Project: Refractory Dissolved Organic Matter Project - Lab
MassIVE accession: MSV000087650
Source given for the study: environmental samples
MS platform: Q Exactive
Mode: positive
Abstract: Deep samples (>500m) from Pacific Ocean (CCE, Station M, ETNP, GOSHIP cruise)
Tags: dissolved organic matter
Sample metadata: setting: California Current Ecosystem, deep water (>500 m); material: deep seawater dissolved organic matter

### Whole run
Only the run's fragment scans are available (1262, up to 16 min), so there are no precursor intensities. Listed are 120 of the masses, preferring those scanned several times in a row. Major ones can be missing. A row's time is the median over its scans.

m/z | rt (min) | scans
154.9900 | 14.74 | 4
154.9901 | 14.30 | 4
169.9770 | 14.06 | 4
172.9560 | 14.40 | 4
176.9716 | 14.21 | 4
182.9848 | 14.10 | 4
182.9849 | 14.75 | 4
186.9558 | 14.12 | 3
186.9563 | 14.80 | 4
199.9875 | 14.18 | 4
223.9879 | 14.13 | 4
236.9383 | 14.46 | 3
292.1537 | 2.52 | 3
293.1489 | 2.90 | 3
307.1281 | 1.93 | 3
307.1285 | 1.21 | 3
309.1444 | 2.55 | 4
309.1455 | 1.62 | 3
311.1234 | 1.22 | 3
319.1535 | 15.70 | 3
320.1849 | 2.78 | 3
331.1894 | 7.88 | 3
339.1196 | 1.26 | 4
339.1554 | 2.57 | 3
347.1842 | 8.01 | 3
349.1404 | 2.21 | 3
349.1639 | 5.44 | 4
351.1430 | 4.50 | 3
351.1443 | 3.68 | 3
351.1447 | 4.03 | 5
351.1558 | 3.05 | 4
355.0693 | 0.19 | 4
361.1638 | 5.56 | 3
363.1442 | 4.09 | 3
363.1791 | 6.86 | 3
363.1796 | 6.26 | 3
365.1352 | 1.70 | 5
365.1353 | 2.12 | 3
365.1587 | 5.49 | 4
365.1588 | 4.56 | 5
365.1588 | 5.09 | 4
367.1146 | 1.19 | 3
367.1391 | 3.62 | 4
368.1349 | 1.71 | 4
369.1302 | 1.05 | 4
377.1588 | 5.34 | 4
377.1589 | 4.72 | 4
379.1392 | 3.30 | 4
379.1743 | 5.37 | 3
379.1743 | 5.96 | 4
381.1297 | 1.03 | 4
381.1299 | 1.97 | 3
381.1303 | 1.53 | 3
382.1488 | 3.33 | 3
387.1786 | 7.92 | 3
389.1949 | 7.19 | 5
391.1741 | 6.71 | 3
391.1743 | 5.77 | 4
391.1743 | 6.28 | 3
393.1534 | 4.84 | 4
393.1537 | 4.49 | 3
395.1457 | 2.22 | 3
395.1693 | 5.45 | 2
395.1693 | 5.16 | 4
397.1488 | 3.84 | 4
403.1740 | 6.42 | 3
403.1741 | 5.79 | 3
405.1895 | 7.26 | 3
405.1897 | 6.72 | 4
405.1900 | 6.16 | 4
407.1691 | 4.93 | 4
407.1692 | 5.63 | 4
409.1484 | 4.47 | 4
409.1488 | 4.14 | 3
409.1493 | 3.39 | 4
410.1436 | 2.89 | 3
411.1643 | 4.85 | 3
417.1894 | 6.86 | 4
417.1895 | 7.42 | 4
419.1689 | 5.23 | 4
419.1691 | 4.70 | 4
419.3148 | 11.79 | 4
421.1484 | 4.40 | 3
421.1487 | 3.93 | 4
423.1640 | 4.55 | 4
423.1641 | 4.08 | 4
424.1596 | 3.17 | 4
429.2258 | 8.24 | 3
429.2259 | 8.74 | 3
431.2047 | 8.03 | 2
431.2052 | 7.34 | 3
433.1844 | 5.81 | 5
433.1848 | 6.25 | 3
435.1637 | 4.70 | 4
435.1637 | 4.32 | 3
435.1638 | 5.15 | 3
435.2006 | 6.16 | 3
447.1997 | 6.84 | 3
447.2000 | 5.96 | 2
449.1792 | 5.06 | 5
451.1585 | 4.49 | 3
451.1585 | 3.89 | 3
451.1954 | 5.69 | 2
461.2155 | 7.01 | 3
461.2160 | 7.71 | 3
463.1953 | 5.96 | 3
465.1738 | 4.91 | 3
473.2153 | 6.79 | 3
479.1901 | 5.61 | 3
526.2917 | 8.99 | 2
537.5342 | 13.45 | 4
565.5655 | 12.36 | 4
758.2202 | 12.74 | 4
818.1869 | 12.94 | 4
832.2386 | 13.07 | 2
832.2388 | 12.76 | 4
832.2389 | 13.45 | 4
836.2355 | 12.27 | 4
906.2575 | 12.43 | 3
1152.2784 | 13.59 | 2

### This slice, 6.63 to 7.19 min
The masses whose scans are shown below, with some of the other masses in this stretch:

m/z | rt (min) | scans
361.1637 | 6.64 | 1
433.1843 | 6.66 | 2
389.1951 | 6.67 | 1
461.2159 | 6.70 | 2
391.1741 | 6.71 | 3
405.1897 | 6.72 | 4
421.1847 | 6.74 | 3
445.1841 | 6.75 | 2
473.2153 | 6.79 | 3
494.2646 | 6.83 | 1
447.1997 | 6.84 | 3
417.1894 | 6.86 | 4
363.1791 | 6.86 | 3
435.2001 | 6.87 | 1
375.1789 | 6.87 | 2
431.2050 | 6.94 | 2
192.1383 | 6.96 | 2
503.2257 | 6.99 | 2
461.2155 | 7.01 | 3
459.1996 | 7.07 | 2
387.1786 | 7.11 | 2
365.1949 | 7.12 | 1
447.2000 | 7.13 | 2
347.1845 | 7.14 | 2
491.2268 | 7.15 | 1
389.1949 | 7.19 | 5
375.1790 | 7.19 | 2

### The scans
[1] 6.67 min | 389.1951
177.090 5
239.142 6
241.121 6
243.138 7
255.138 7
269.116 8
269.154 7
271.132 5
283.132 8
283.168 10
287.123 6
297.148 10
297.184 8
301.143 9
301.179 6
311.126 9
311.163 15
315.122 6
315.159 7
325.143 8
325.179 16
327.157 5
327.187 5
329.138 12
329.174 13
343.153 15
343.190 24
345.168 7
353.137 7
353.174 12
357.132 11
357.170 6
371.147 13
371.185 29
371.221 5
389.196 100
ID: Ion C22H29O6+, likely [M+H]+ of C22H28O6; structure open. Confidence 0.78.
Peak assignments: 389.196 C22H29O6+ precursor | 345.168 C20H25O5+ loss of C2H4O | 343.153 C20H23O5+ loss of C2H6O | 327.157 C20H23O4+ loss of C2H6O2 | 325.179 C21H25O3+ loss of CH2O2 + H2O | 325.143 C20H21O4+ | 315.122 C18H19O5+ loss of C4H10O | 311.163 C20H23O3+ loss of C2H6O3 | 311.126 C19H19O4+ | 301.179 C19H25O3+ loss of C3H4O3 | 301.143 C18H21O4+ loss of C4H8O2 | 297.184 C20H25O2+ loss of C2H4O4 | 297.148 C19H21O3+ loss of C3H8O3 | 283.168 C19H23O2+ | 283.132 C18H19O3+ | 271.132 C17H19O3+ | 269.116 C17H17O3+ | 255.138 C17H19O2+ | 243.138 C16H19O2+ | 241.121 C16H17O2+ | 239.142 C17H19O+ | 177.090 C11H13O2+

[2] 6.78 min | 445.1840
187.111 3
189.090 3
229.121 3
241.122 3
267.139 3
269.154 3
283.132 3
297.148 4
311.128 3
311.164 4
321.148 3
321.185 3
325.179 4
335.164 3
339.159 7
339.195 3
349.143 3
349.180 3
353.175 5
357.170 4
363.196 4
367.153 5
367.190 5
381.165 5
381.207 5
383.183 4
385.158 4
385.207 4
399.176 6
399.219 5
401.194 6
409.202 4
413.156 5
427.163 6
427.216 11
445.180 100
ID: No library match. Formula: undetermined. Losses from the precursor: CH4O to 413.156, CO2 to 401.194.

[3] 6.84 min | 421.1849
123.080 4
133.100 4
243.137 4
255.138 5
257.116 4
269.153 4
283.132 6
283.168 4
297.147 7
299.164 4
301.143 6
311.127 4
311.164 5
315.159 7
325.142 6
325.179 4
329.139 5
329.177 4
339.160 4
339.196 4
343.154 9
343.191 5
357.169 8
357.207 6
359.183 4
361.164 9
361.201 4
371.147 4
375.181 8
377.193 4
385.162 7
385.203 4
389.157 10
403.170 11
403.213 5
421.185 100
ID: The ion is C22H29O8+. Confidence 0.98.
Peak assignments: 421.185 C22H29O8+ precursor | 389.157 C21H25O7+ loss of CH4O | 385.162 C22H25O6+ loss of 2 H2O | 377.193 C21H29O6+ loss of CO2 | 371.147 C21H23O6+ | 359.183 C21H27O5+ loss of CH2O3 | 325.179 C21H25O3+ loss of CH4O5 | 325.142 C20H21O4+ | 315.159 C19H23O4+ | 311.127 C19H19O4+ | 301.143 C18H21O4+ | 297.147 C19H21O3+ | 283.168 C19H23O2+ | 283.132 C18H19O3+ | 269.153 C18H21O2+ | 257.116 C16H17O3+ | 255.138 C17H19O2+ | 243.137 C16H19O2+ | 133.100 C10H13+ | 123.080 C8H11O+

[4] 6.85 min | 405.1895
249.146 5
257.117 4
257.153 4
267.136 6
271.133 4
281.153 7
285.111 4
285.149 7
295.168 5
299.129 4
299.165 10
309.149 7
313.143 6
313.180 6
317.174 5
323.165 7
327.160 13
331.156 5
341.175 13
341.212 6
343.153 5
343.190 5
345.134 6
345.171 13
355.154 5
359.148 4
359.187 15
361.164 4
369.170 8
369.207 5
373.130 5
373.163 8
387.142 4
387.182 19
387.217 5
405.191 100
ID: The ion is C22H29O7+. A better scan would help confirm this.

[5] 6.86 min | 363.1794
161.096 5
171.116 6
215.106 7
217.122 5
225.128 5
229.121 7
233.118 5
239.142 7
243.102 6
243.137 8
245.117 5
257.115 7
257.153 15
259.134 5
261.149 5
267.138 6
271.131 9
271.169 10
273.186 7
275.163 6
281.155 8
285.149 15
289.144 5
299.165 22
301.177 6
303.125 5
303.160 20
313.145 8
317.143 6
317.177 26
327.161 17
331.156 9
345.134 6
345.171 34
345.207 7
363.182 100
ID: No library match. Formula: undetermined. Losses from the precursor: C6H10O4 to 217.122. Low-mass fragments fit 171.116 C13H15+.

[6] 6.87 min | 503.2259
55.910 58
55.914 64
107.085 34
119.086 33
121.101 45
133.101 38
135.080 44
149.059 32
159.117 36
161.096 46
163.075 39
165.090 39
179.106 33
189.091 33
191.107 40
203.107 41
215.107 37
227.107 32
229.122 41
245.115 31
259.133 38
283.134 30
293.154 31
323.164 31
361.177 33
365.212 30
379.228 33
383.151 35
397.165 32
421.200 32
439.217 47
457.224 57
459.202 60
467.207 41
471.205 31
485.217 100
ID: Tentative composition C27H35O9+.

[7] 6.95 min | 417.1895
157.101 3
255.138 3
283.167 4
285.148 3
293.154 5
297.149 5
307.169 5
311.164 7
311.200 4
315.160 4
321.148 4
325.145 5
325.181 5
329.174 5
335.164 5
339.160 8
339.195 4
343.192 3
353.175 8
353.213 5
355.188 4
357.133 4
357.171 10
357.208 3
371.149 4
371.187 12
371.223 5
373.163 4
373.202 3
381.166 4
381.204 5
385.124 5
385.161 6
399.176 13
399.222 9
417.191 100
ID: The ion is C23H29O7+. A better scan would help confirm this.

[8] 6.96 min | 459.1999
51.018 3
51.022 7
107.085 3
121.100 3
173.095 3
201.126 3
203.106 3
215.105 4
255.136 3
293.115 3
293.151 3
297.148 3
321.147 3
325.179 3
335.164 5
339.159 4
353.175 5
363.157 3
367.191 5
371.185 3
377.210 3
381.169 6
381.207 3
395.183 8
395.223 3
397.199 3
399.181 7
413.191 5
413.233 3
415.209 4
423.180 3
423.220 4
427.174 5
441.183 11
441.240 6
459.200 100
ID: Tentative composition C25H31O8+. A better scan would help confirm this. Confidence 0.82.
Peak assignments: 459.200 C25H31O8+ precursor | 427.174 C24H27O7+ loss of CH4O | 423.180 C25H27O6+ loss of 2 H2O | 415.209 C24H31O6+ loss of CO2 | 397.199 C24H29O5+ loss of CH2O3 | 395.183 C24H27O5+ loss of CH2O2 + H2O | 381.169 C23H25O5+ loss of C2H6O3 | 363.157 C23H23O4+ | 325.179 C21H25O3+ | 321.147 C21H21O3+ | 297.148 C19H21O3+ | 293.115 C19H17O3+ | 255.136 C17H19O2+ | 203.106 C13H15O2+ | 201.126 C14H17O+ | 173.095 C12H13O+ | 121.100 C9H13+ | 107.085 C8H11+ | 51.022 C4H3+

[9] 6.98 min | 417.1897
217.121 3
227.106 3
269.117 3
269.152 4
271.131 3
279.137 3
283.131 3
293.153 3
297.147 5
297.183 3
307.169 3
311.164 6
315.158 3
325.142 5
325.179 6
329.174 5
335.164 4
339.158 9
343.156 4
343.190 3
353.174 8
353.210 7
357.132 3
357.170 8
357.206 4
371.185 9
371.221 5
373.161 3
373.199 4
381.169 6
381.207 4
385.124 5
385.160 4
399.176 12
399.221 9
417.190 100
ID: Tentative composition C23H29O7+. Confidence 0.65.
Possible structures for C23H28O7 [M+H]+ (probability): COC(=O)C1C2=C(C(=O)C3(C)C(=O)CC(C)(O)C23)C23CCCC(C)(C)C2C1OC3=O (18%) | something else (82%)
Peak assignments: 417.190 C23H29O7+ precursor | 381.169 C23H25O5+ loss of 2 H2O | 373.199 C22H29O5+ loss of CO2 | 357.132 C20H21O6+ loss of C3H8O | 353.174 C22H25O4+ loss of CH2O2 + H2O | 343.190 C21H27O4+ loss of C2H2O3 | 339.158 C21H23O4+ loss of C2H6O3 | 329.174 C20H25O4+ loss of C3H4O3 | 325.179 C21H25O3+ loss of C2H4O4 | 325.142 C20H21O4+ loss of C3H8O3 | 315.158 C19H23O4+ | 311.164 C20H23O3+ | 307.169 C21H23O2+ | 297.183 C20H25O2+ | 297.147 C19H21O3+ | 293.153 C20H21O2+ | 283.131 C18H19O3+ | 279.137 C19H19O2+ | 271.131 C17H19O3+ | 269.152 C18H21O2+ | 227.106 C15H15O2+ | 217.121 C14H17O2+

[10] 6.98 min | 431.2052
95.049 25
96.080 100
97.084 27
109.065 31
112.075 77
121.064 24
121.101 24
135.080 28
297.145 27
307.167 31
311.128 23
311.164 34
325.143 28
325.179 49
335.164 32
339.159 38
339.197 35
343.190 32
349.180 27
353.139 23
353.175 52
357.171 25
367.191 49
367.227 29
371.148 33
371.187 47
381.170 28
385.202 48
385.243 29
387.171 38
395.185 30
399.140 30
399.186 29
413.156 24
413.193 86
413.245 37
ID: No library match. Tentative formulas, best first: C23H26F3N4O+ 0.90. The first would be C23H25F3N4O as [M+H]+. If C23H26F3N4O+: assigned ions: 413.193 C23H24F3N4+, 367.191 C21H24FN4O+, 353.175 C20H22FN4O+, 349.180 C21H22FN4+, 343.190 C22H23N4+, 339.197 C20H24FN4+, 339.159 C19H20FN4O+, 311.128 C17H16FN4O+, 297.145 C17H20F3O+, 135.080 C9H11O+, 121.101 C9H13+, 121.064 C8H9O+, 112.075 C6H10NO+, 109.065 C7H9O+, 96.080 C6H10N+, 95.049 C6H7O+. Losses from the precursor: H2O to 413.193.

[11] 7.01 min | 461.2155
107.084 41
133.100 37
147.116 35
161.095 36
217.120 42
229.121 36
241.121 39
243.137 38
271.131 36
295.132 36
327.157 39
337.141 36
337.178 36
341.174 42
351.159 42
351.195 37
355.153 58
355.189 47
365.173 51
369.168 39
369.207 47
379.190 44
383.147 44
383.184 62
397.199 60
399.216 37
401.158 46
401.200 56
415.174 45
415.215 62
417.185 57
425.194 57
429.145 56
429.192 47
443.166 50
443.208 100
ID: Tentative composition C25H33O8+. Confidence 0.63.
Peak assignments: 425.194 C25H29O6+ loss of 2 H2O | 415.174 C23H27O7+ loss of C2H6O | 401.158 C22H25O7+ loss of C3H8O | 399.216 C24H31O5+ loss of CH2O3 | 397.199 C24H29O5+ loss of CH2O2 + H2O | 383.184 C23H27O5+ loss of C2H6O3 | 383.147 C22H23O6+ | 369.168 C22H25O5+ loss of C3H8O3 | 365.173 C23H25O4+ | 355.189 C22H27O4+ | 355.153 C21H23O5+ | 351.195 C23H27O3+ | 341.174 C21H25O4+ | 337.178 C22H25O3+ | 327.157 C20H23O4+ | 295.132 C19H19O3+ | 271.131 C17H19O3+ | 243.137 C16H19O2+ | 241.121 C16H17O2+ | 229.121 C15H17O2+ | 217.120 C14H17O2+ | 161.095 C11H13O+ | 147.116 C11H15+ | 133.100 C10H13+ | 107.084 C8H11+

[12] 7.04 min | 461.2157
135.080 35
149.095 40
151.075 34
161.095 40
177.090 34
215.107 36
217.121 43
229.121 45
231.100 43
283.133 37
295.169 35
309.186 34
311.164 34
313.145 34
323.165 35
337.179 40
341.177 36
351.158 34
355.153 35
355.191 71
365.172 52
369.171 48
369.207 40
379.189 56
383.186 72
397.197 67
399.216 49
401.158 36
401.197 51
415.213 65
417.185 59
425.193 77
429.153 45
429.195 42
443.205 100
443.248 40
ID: The ion is C25H33O8+.

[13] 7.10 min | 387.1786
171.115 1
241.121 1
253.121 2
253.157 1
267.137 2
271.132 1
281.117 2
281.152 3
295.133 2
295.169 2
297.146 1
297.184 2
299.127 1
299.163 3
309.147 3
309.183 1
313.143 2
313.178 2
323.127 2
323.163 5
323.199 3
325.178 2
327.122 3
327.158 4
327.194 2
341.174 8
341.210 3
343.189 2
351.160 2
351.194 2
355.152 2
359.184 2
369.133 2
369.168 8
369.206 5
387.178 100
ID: Tentative composition C22H27O6+. May be an in-source fragment. Confidence 0.84.
Peak assignments: 387.178 C22H27O6+ precursor | 369.168 C22H25O5+ loss of H2O | 359.184 C21H27O5+ loss of CO | 355.152 C21H23O5+ loss of CH4O | 343.189 C21H27O4+ loss of CO2 | 341.174 C21H25O4+ loss of CH2O2 | 327.158 C20H23O4+ loss of C2H4O2 | 327.122 C19H19O5+ loss of C3H8O | 325.178 C21H25O3+ loss of CH2O3 | 323.163 C21H23O3+ loss of CH2O2 + H2O | 323.127 C20H19O4+ | 313.178 C20H25O3+ loss of C2H2O3 | 309.183 C21H25O2+ loss of CH2O4 | 309.147 C20H21O3+ loss of C2H6O3 | 299.163 C19H23O3+ loss of C3H4O3 | 299.127 C18H19O4+ loss of C4H8O2 | 297.184 C20H25O2+ loss of C2H2O4 | 297.146 C19H21O3+ loss of C3H6O3 | 295.169 C20H23O2+ loss of C2H4O4 | 295.133 C19H19O3+ loss of C3H8O3 | 281.152 C19H21O2+ | 281.117 C18H17O3+ | 271.132 C17H19O3+ | 267.137 C18H19O2+ | 253.157 C18H21O+ | 253.121 C17H17O2+ | 241.121 C16H17O2+ | 171.115 C13H15+

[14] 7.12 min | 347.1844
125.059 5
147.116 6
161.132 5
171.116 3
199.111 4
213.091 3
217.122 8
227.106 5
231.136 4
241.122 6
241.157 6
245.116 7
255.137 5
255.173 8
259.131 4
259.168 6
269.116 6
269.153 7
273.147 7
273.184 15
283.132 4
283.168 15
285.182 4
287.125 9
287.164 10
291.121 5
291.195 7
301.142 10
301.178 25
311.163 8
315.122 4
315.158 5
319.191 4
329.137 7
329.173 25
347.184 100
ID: The ion is C20H27O5+. Confidence 0.99.
Peak assignments: 347.184 C20H27O5+ precursor | 329.173 C20H25O4+ loss of H2O | 315.158 C19H23O4+ loss of CH4O | 311.163 C20H23O3+ loss of 2 H2O | 301.178 C19H25O3+ loss of CH2O2 | 301.142 C18H21O4+ loss of C2H6O | 291.195 C18H27O3+ loss of C2O2 | 291.121 C16H19O5+ loss of C4H8 | 283.168 C19H23O2+ loss of CH2O2 + H2O | 283.132 C18H19O3+ | 273.184 C18H25O2+ loss of C2H2O3 | 273.147 C17H21O3+ loss of C3H6O2 | 269.153 C18H21O2+ loss of C2H6O3 | 269.116 C17H17O3+ | 259.168 C17H23O2+ loss of C3H4O3 | 259.131 C16H19O3+ loss of C4H8O2 | 255.173 C18H23O+ loss of C2H4O4 | 255.137 C17H19O2+ loss of C3H8O3 | 245.116 C15H17O3+ | 241.157 C17H21O+ | 241.122 C16H17O2+ | 231.136 C15H19O2+ | 227.106 C15H15O2+ | 217.122 C14H17O2+ | 213.091 C14H13O2+ | 199.111 C14H15O+ | 171.116 C13H15+ | 161.132 C12H17+ | 147.116 C11H15+ | 125.059 C7H9O2+

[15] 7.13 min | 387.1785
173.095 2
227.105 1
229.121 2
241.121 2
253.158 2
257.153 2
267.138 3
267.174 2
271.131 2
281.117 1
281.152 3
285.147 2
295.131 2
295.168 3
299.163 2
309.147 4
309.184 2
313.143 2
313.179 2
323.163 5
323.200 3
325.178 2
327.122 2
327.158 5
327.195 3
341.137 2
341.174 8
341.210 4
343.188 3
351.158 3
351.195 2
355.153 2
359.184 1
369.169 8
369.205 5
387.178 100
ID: Tentative composition C20H28NaO6+. This ion alone may not settle the call.

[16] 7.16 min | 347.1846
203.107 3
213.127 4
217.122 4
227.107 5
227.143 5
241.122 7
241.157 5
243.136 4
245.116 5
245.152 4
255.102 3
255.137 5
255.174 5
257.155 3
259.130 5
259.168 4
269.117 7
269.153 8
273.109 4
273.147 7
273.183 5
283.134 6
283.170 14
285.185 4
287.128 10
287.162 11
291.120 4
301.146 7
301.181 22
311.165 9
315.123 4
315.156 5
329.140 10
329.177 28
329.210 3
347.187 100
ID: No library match. Formula: undetermined. Losses from the precursor: C4H8 to 291.120, C2H4O2 to 287.162, C2H2O3 to 273.183.

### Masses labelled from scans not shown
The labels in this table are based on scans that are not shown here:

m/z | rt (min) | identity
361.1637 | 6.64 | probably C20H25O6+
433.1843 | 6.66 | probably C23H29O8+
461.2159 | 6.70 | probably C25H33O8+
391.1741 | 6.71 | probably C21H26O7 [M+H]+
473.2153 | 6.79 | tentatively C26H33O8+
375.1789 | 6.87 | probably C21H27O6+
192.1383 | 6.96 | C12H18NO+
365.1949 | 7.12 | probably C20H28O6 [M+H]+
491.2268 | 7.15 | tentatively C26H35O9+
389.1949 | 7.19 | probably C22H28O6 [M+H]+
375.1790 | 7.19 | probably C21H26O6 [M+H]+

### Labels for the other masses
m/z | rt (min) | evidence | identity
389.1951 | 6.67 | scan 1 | probably C22H28O6 [M+H]+
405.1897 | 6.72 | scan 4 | probably C22H29O7+
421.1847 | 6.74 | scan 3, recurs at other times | C22H29O8+ (perhaps background, or a peak's tail)
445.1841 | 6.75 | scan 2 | no label
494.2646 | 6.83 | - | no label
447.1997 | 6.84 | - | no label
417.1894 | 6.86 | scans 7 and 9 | probably C23H29O7+
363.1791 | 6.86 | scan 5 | no label
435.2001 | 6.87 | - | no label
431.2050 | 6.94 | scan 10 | no label
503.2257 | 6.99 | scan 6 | tentatively C27H35O9+
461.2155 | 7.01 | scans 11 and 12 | tentatively C25H33O8+
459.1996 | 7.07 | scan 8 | tentatively C25H31O8+
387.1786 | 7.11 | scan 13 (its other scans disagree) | tentatively C22H27O6+
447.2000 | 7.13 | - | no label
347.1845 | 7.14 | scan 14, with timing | probably [M+H-H2O]+ of the molecule that gives 365.1949 (C20H28O6)

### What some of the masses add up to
- At 7.12 min, 2 masses probably come from one molecule, C20H28O6: 365.1949 [M+H]+ and 347.1845 [M+H-H2O]+.